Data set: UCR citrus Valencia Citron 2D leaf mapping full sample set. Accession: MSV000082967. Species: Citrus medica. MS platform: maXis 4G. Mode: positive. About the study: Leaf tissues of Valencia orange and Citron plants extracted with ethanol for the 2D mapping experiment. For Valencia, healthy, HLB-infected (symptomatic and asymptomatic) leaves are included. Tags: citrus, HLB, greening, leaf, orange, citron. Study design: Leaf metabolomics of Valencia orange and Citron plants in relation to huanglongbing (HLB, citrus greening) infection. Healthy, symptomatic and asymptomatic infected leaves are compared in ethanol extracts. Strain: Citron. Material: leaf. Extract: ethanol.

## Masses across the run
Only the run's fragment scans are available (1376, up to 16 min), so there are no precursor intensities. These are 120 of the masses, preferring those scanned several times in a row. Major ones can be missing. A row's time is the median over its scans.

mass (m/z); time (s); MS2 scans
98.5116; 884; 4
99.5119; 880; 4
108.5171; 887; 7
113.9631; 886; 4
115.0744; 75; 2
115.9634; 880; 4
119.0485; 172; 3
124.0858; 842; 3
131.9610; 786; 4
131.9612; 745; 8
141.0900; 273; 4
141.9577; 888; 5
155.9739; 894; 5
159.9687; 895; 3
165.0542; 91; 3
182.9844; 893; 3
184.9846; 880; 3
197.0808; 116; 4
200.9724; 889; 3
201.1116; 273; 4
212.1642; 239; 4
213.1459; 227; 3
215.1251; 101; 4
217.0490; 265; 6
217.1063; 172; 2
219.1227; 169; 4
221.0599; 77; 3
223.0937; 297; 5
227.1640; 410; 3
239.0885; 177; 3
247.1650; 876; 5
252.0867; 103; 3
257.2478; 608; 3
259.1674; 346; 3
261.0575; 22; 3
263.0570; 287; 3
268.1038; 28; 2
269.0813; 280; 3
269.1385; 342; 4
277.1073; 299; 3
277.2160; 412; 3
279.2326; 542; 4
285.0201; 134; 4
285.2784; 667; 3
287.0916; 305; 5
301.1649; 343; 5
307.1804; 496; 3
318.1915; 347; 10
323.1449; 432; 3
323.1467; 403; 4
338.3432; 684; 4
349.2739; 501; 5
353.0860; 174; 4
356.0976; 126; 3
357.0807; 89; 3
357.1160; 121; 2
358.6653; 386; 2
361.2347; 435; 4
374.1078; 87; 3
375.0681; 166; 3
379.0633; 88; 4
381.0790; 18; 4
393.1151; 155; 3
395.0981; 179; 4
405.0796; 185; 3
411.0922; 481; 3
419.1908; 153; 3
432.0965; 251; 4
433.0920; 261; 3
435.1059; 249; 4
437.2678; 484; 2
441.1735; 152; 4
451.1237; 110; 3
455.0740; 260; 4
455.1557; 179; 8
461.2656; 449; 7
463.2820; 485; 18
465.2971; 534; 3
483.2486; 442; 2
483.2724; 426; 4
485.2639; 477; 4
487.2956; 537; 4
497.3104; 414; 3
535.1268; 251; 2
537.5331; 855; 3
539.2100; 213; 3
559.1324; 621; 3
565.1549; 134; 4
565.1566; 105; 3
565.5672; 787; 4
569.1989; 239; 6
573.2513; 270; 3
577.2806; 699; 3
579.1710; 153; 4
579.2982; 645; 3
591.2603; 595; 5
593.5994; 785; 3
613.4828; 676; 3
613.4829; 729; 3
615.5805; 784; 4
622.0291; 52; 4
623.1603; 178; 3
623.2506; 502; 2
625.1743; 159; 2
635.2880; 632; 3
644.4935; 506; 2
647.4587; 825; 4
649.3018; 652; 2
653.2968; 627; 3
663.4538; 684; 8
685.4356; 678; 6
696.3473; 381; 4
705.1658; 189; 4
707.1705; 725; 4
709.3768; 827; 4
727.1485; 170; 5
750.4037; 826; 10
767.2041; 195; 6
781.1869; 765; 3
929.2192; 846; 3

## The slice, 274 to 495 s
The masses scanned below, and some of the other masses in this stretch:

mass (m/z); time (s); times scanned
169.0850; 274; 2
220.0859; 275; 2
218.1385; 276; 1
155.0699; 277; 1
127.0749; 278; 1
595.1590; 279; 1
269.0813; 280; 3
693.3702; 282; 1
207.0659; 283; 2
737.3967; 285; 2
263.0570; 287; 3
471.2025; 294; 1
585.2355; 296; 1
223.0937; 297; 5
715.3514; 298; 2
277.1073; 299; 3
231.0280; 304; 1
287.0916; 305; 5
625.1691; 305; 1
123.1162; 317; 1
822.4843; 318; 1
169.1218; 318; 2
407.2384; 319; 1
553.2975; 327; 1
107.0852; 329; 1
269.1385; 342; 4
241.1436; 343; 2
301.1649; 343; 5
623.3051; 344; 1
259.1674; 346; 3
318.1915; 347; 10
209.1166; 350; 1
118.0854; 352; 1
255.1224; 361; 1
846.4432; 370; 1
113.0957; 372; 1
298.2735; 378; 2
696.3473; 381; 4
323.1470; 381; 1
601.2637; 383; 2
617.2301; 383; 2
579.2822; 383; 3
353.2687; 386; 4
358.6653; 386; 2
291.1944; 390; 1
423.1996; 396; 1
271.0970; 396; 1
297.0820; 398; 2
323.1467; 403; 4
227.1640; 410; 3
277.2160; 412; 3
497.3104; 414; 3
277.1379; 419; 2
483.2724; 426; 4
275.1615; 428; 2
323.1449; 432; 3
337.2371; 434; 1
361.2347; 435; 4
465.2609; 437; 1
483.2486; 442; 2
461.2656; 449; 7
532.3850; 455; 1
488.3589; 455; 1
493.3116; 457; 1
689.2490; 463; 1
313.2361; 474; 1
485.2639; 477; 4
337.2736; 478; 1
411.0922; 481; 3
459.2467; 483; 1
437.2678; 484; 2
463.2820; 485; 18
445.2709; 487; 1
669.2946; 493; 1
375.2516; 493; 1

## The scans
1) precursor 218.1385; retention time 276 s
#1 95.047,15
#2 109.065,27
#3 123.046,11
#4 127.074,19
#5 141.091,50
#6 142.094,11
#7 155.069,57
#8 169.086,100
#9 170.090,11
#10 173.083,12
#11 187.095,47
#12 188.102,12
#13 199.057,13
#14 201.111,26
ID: The ion is C10H20NO4+.
Peak assignments: m/z 201.111 C10H17O4+ loss of NH3 | m/z 187.095 C9H15O4+ loss of CH5N | m/z 169.086 C9H13O3+ | m/z 155.069 C8H11O3+ | m/z 141.091 C8H13O2+ loss of C2H7NO2 | m/z 127.074 C7H11O2+ loss of C3H9NO2 | m/z 109.065 C7H9O+

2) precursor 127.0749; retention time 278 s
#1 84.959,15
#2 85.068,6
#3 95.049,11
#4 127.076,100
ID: C7H11O2+; most likely C7H10O2 as [M+H]+. No structure assigned.

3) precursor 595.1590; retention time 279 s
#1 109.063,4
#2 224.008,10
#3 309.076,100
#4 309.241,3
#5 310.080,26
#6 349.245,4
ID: The ion is C32H28NaO10+. Likely class: Coumarins and derivatives.

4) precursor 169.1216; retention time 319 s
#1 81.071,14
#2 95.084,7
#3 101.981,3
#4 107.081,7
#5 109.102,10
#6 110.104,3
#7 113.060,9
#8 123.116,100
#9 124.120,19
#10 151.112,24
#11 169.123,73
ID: C10H17O2+; most likely C10H16O2 as [M+H]+. No structure assigned.
Possible structures for C10H16O2 [M+H]+ (probability): Geranic acid, CC(C)=CCCC(C)=CC(=O)O, p=0.38 | CC1COC(=O)C2C(C)CCC12, p=0.11 | Chrysanthemic acid, CC(C)=CC1C(C(=O)O)C1(C)C, p=0.08 | 2-tert-butyl-4-methyl-2,3-dihydropyran-6-one, CC1=CC(=O)OC(C(C)(C)C)C1, p=0.04 | 6,6-dimethyl-3-propan-2-ylideneoxan-2-one, CC(C)=C1CCC(C)(C)OC1=O, p=0.03 | not listed, p=0.36
Peak assignments: m/z 169.123 C10H17O2+ (precursor) | m/z 151.112 C10H15O+ loss of H2O | m/z 123.116 C9H15+ loss of CH2O2 | m/z 113.060 C6H9O2+ loss of C4H8 | m/z 109.102 C8H13+ loss of C2H4O2 | m/z 95.084 C7H11+ loss of C3H6O2

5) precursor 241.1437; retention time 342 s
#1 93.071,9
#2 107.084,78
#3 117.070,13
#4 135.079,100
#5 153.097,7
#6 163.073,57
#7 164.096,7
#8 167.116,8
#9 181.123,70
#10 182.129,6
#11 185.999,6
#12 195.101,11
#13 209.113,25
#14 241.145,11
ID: C13H21O4+; most likely C13H20O4 as [M+H]+. No structure assigned.
Peak assignments: m/z 241.145 C13H21O4+ (precursor) | m/z 195.101 C11H15O3+ loss of C2H6O | m/z 181.123 C11H17O2+ loss of C2H4O2 | m/z 135.079 C9H11O+ | m/z 117.070 C9H9+ | m/z 107.084 C8H11+ | m/z 93.071 C7H9+

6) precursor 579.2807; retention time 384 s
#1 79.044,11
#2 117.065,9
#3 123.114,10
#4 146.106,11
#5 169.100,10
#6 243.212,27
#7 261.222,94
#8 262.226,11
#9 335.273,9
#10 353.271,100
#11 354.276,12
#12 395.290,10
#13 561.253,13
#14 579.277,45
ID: Ion formula probably C27H47O11S+. This scan alone may not settle the call.

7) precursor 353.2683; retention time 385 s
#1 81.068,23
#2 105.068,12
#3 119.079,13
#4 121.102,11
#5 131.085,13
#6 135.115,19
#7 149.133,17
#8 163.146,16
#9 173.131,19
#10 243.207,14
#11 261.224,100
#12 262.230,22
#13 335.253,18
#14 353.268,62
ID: The ion is C21H37O4+.

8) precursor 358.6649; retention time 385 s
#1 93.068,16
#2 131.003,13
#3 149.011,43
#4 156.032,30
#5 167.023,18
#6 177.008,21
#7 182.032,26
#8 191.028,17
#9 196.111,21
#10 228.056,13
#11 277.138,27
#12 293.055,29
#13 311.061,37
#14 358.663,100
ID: No formula scored well. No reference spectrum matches.

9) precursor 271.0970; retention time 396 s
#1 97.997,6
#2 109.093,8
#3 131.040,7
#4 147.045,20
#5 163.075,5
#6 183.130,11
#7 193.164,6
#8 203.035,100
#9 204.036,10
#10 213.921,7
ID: Tentatively isoimperatorin, CC(C)=CCOc1c2ccoc2cc2oc(=O)ccc12 or a related isomer (C16H14O4, [M+H]+). Likely class: Coumarins and derivatives. This scan alone may not settle the call.
Possible structures for C16H14O4 [M+H]+ (probability): isoimperatorin, CC(C)=CCOc1c2ccoc2cc2oc(=O)ccc12, p=0.32 | Imperatorin, CC(C)=CCOc1c2occc2cc2ccc(=O)oc12, p=0.25 | Heratomin, CC(C)=CCOc1cc2ccc(=O)oc2c2ccoc12, p=0.05 | 5-(3-methylbut-2-enoxy)furo[3,2-g]chromen-7-one, CC(C)=CCOc1cc(=O)oc2cc3occc3cc12, p=0.04 | Lanatin, CC(C)=CCOc1cc2occc2c2oc(=O)ccc12, p=0.03 | not listed, p=0.31
Peak assignments: m/z 203.035 C11H7O4+ loss of C5H8 | m/z 163.075 C10H11O2+

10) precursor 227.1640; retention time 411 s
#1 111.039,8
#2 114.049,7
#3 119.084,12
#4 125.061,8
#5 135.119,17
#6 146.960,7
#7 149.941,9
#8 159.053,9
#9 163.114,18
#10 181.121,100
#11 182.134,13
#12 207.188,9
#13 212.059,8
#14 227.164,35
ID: The ion is C13H23O3+.
Possible structures for C13H22O3 [M+H]+ (probability): ethyl 6-(2-oxocyclopentyl)hexanoate, CCOC(=O)CCCCCC1CCCC1=O, p=0.10 | not listed, p=0.90
Peak assignments: m/z 227.164 C13H23O3+ (precursor) | m/z 181.121 C11H17O2+ loss of C2H6O | m/z 125.061 C7H9O2+

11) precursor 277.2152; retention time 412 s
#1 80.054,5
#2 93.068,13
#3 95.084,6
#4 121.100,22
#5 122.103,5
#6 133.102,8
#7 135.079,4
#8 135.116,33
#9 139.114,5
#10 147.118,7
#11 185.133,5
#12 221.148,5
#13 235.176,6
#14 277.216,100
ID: Ion formula probably C18H29O2+.

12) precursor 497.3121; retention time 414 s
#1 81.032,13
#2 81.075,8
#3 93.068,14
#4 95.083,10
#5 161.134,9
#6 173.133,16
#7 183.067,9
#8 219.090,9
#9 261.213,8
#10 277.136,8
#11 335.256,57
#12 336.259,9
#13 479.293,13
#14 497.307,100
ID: Ion formula probably C27H45O8+. This scan alone may not settle the call.

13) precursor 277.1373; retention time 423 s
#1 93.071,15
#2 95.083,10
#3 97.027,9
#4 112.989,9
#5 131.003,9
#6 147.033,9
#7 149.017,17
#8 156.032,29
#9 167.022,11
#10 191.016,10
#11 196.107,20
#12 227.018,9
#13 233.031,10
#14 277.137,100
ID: No formula scored well. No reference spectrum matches.

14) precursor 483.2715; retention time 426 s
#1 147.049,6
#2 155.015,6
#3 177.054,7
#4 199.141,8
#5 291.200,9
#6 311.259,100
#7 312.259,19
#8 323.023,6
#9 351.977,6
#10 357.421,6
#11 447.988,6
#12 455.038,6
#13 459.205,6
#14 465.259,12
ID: C22H44O9P+; most likely C22H43O9P as [M+H]+. No structure assigned. Likely class: Glycerophospholipids. This scan alone may not settle the call.
Peak assignments: m/z 465.259 C22H42O8P+ loss of H2O | m/z 311.259 C19H35O3+ | m/z 177.054 C10H9O3+

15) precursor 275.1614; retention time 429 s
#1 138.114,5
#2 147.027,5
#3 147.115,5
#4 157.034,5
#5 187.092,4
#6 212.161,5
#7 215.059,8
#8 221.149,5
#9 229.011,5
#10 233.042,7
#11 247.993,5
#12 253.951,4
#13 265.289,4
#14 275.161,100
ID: The ion is C15H24NaO3+. This ion alone may not settle the call.

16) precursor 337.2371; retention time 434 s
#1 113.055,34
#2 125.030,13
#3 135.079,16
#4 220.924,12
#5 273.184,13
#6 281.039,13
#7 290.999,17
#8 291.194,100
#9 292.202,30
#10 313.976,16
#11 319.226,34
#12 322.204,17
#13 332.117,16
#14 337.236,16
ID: The ion is C20H33O4+.

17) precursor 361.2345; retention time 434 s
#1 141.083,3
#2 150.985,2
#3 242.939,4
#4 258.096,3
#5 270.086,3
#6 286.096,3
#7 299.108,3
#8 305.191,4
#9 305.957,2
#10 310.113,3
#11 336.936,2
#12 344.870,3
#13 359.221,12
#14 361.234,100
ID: Ion formula probably C20H34NaO4+. This scan alone may not settle the call.

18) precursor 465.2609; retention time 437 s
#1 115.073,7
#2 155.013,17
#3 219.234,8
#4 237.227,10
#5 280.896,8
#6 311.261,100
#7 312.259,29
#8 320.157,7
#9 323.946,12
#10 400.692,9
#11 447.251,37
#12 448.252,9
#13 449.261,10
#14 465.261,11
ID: Precursor loses H2O to 447.251. Formula candidates: C24H37N2O7+ 0.19. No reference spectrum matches.

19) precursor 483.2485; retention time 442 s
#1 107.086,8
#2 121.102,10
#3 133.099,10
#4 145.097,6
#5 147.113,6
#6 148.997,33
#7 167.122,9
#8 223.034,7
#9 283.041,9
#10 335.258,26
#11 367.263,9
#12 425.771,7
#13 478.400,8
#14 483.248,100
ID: C23H41NaO7P+; most likely C23H41O7P as [M+Na]+. No structure assigned. This ion alone may not settle the call.
Peak assignments: m/z 483.248 C23H41NaO7P+ (precursor) | m/z 335.258 C21H35O3+ | m/z 148.997 C2H7NaO4P+ | m/z 121.102 C9H13+ | m/z 107.086 C8H11+

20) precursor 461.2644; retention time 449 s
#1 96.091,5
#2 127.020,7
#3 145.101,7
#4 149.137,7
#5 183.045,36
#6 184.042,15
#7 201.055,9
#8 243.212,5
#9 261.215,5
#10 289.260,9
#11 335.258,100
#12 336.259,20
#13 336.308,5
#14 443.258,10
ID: Ion formula probably C23H42O7P+. Likely class: Glycerophospholipids.
Possible structures for C23H41O7P [M+H]+ (probability): CCC=CCC=CCC=CCCCCCCCC(=O)OCC(O)COP(=O)(O)OCC, p=0.38 | CCCCCC=CCC=CCC=CCCCCC(=O)OCC(O)COP(=O)(O)OCC, p=0.12 | not listed, p=0.50
Peak assignments: m/z 443.258 C23H40O6P+ loss of H2O | m/z 335.258 C21H35O3+ | m/z 201.055 C12H9O3+ | m/z 183.045 C12H7O2+ | m/z 145.101 C11H13+

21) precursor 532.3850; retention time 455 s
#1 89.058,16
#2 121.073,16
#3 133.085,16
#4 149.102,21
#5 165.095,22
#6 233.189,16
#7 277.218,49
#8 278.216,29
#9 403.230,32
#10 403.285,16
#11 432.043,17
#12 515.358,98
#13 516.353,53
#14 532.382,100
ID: The ion is C28H54NO8+. This scan alone may not settle the call.

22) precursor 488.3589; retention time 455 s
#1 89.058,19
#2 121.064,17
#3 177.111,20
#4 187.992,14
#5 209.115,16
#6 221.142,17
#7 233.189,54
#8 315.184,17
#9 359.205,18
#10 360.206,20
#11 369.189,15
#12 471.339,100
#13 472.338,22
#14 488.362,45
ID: The ion is C26H50NO7+. This scan alone may not settle the call.

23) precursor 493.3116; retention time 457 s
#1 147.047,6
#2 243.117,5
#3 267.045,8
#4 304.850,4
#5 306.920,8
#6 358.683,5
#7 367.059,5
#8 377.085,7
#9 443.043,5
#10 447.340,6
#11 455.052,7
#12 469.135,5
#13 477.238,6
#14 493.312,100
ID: Ion formula probably C26H46NaO7+. This ion alone may not settle the call.

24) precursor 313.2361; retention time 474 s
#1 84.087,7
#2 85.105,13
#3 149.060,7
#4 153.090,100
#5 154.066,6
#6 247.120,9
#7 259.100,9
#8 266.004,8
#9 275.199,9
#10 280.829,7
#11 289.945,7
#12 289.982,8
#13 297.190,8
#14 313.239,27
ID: Ion formula probably C18H33O4+.
Peak assignments: m/z 313.239 C18H33O4+ (precursor) | m/z 153.090 C9H13O2+ | m/z 149.060 C9H9O2+

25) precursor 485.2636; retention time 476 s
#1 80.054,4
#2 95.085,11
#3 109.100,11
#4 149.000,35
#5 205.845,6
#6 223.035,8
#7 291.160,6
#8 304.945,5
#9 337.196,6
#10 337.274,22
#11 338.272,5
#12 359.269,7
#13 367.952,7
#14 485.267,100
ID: [M+Na]+ of C23H43O7P; probably CCCCCC=CCC=CCCCCCCCC(=O)OCC(O)COP(=O)(O)OCC or a near isomer. Likely class: Glycerophospholipids.
Peak assignments: m/z 485.267 C23H43NaO7P+ (precursor) | m/z 337.274 C21H37O3+ | m/z 109.100 C8H13+ | m/z 95.085 C7H11+

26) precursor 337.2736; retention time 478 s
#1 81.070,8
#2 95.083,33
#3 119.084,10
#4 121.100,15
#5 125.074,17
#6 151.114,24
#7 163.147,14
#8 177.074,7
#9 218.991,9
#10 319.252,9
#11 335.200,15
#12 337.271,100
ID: Ion formula probably C21H37O3+. May be an in-source fragment.

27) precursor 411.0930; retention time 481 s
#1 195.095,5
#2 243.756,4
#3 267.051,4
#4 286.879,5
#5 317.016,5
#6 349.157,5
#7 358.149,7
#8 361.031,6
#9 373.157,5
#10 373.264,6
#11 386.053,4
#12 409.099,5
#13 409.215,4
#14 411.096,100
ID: Ion formula probably C22H16N2NaO5+. This scan alone may not settle the call.

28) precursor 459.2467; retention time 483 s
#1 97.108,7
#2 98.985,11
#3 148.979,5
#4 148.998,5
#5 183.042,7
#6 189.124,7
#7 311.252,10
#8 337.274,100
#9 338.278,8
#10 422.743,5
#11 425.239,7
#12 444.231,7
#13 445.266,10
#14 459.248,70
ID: The ion is C21H41NaO7P+. This ion alone may not settle the call.

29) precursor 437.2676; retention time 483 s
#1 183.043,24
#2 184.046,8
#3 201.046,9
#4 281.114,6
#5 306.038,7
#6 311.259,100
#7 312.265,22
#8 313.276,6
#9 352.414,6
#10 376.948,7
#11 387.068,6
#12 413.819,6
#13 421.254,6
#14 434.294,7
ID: C21H42O7P+; most likely C21H41O7P as [M+H]+. No structure assigned. Likely class: Glycerophospholipids. This scan alone may not settle the call.
Possible structures for C21H41O7P [M+H]+ (probability): CCCCCCC=CCCCCCCCC(=O)OCC(O)COP(=O)(O)OCC (in silico), p=0.15 | not listed, p=0.85
Peak assignments: m/z 311.259 C19H35O3+ | m/z 281.114 C11H22O6P+

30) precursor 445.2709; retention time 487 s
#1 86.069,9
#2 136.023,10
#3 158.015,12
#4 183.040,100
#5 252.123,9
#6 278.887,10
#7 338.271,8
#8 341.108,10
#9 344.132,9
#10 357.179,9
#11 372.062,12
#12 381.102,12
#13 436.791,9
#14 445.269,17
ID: The ion is C23H42O6P+. This ion alone may not settle the call.
Peak assignments: m/z 445.269 C23H42O6P+ (precursor) | m/z 357.179 C18H30O5P+ loss of C5H12O | m/z 183.040 C5H12O5P+

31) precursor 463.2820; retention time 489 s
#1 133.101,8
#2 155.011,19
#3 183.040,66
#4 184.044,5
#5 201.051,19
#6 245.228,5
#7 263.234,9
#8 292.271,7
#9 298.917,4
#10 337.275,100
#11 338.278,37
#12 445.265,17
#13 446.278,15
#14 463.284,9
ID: [M+H]+ of C23H43O7P; probably CCCCCC=CCC=CCCCCCCCC(=O)OCC(O)COP(=O)(O)OCC or a near isomer. Likely class: Glycerophospholipids.
Peak assignments: m/z 463.284 C23H44O7P+ (precursor) | m/z 337.275 C21H37O3+ | m/z 245.228 C18H29+ | m/z 201.051 C5H14O6P+ | m/z 183.040 C5H12O5P+ | m/z 133.101 C10H13+

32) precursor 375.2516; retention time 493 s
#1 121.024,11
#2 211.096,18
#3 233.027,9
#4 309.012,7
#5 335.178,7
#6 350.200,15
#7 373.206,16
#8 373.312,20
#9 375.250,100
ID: The ion is C21H36NaO4+. This ion alone may not settle the call.

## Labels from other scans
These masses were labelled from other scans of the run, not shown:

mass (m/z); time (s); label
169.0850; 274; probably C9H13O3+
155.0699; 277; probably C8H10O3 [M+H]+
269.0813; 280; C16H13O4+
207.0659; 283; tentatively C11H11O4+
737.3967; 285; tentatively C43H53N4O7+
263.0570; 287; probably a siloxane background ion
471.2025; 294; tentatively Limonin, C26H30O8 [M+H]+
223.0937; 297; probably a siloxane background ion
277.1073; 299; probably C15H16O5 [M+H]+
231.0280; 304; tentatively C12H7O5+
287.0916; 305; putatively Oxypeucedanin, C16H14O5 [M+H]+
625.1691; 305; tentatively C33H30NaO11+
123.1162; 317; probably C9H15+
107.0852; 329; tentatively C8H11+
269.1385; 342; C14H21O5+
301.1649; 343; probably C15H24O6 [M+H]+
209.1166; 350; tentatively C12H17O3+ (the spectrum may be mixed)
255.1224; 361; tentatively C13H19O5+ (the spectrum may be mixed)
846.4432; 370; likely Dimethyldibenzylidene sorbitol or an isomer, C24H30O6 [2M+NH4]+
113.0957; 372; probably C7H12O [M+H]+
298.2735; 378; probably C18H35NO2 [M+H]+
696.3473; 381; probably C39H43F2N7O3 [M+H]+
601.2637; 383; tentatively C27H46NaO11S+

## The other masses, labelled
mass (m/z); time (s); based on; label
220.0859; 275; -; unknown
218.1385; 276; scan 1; C10H20NO4+
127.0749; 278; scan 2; probably C7H10O2 [M+H]+
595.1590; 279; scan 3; C32H28NaO10+
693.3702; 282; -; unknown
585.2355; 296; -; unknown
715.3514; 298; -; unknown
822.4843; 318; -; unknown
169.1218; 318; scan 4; probably C10H16O2 [M+H]+
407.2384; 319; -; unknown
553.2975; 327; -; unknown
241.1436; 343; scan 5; probably C13H20O4 [M+H]+
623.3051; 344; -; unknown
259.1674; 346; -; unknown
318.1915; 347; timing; probably [M+NH4]+ of the molecule that gives 301.1649 (C15H24O6)
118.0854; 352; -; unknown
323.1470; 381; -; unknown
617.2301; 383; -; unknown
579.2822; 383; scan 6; tentatively C27H47O11S+
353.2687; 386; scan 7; probably C21H37O4+
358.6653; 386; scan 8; unknown
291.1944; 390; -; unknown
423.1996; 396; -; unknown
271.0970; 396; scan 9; tentatively isoimperatorin or an isomer, C16H14O4 [M+H]+
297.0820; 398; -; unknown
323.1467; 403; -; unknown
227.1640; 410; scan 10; C13H23O3+
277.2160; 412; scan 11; tentatively C18H29O2+
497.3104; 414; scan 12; tentatively C27H45O8+
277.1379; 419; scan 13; unknown
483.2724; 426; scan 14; probably C22H43O9P [M+H]+
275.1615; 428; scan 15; probably C15H24NaO3+
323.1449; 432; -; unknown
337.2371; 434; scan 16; probably C20H33O4+
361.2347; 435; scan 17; tentatively C20H34NaO4+
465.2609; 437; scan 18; unknown
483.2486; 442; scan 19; probably C23H41O7P [M+Na]+
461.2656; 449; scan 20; tentatively C23H42O7P+
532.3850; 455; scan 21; probably C28H54NO8+
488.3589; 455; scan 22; probably C26H50NO7+
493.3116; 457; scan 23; tentatively C26H46NaO7+
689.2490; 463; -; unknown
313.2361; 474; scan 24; tentatively C18H33O4+
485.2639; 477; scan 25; likely CCCCCC=CCC=CCCCCCCCC(=O)OCC(O)COP(=O)(O)OCC or an isomer, C23H43O7P [M+Na]+
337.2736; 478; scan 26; tentatively C21H37O3+
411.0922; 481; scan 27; tentatively C22H16N2NaO5+
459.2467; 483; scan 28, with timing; probably [M+Na]+ of the molecule that gives 437.2678 (C21H41O7P)
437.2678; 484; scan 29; probably C21H41O7P [M+H]+
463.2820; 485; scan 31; likely CCCCCC=CCC=CCCCCCCCC(=O)OCC(O)COP(=O)(O)OCC or an isomer, C23H43O7P [M+H]+
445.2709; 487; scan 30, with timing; probably [M+H-H2O]+ of the molecule that gives 463.2820 (likely CCCCCC=CCC=CCCCCCCCC(=O)OCC(O)COP(=O)(O)OCC or an isomer)
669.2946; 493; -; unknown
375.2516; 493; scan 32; probably C21H36NaO4+

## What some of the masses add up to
- At 343 s, 2 masses probably come from one molecule, C15H24O6: 301.1649 [M+H]+ and 318.1915 [M+NH4]+.
- At 484 s, 2 masses probably come from one molecule, C21H41O7P: 437.2678 [M+H]+ and 459.2467 [M+Na]+.
- At 485 s, 2 masses probably come from one molecule, likely CCCCCC=CCC=CCCCCCCCC(=O)OCC(O)COP(=O)(O)OCC or an isomer (C23H43O7P): 463.2820 [M+H]+ and 445.2709 [M+H-H2O]+.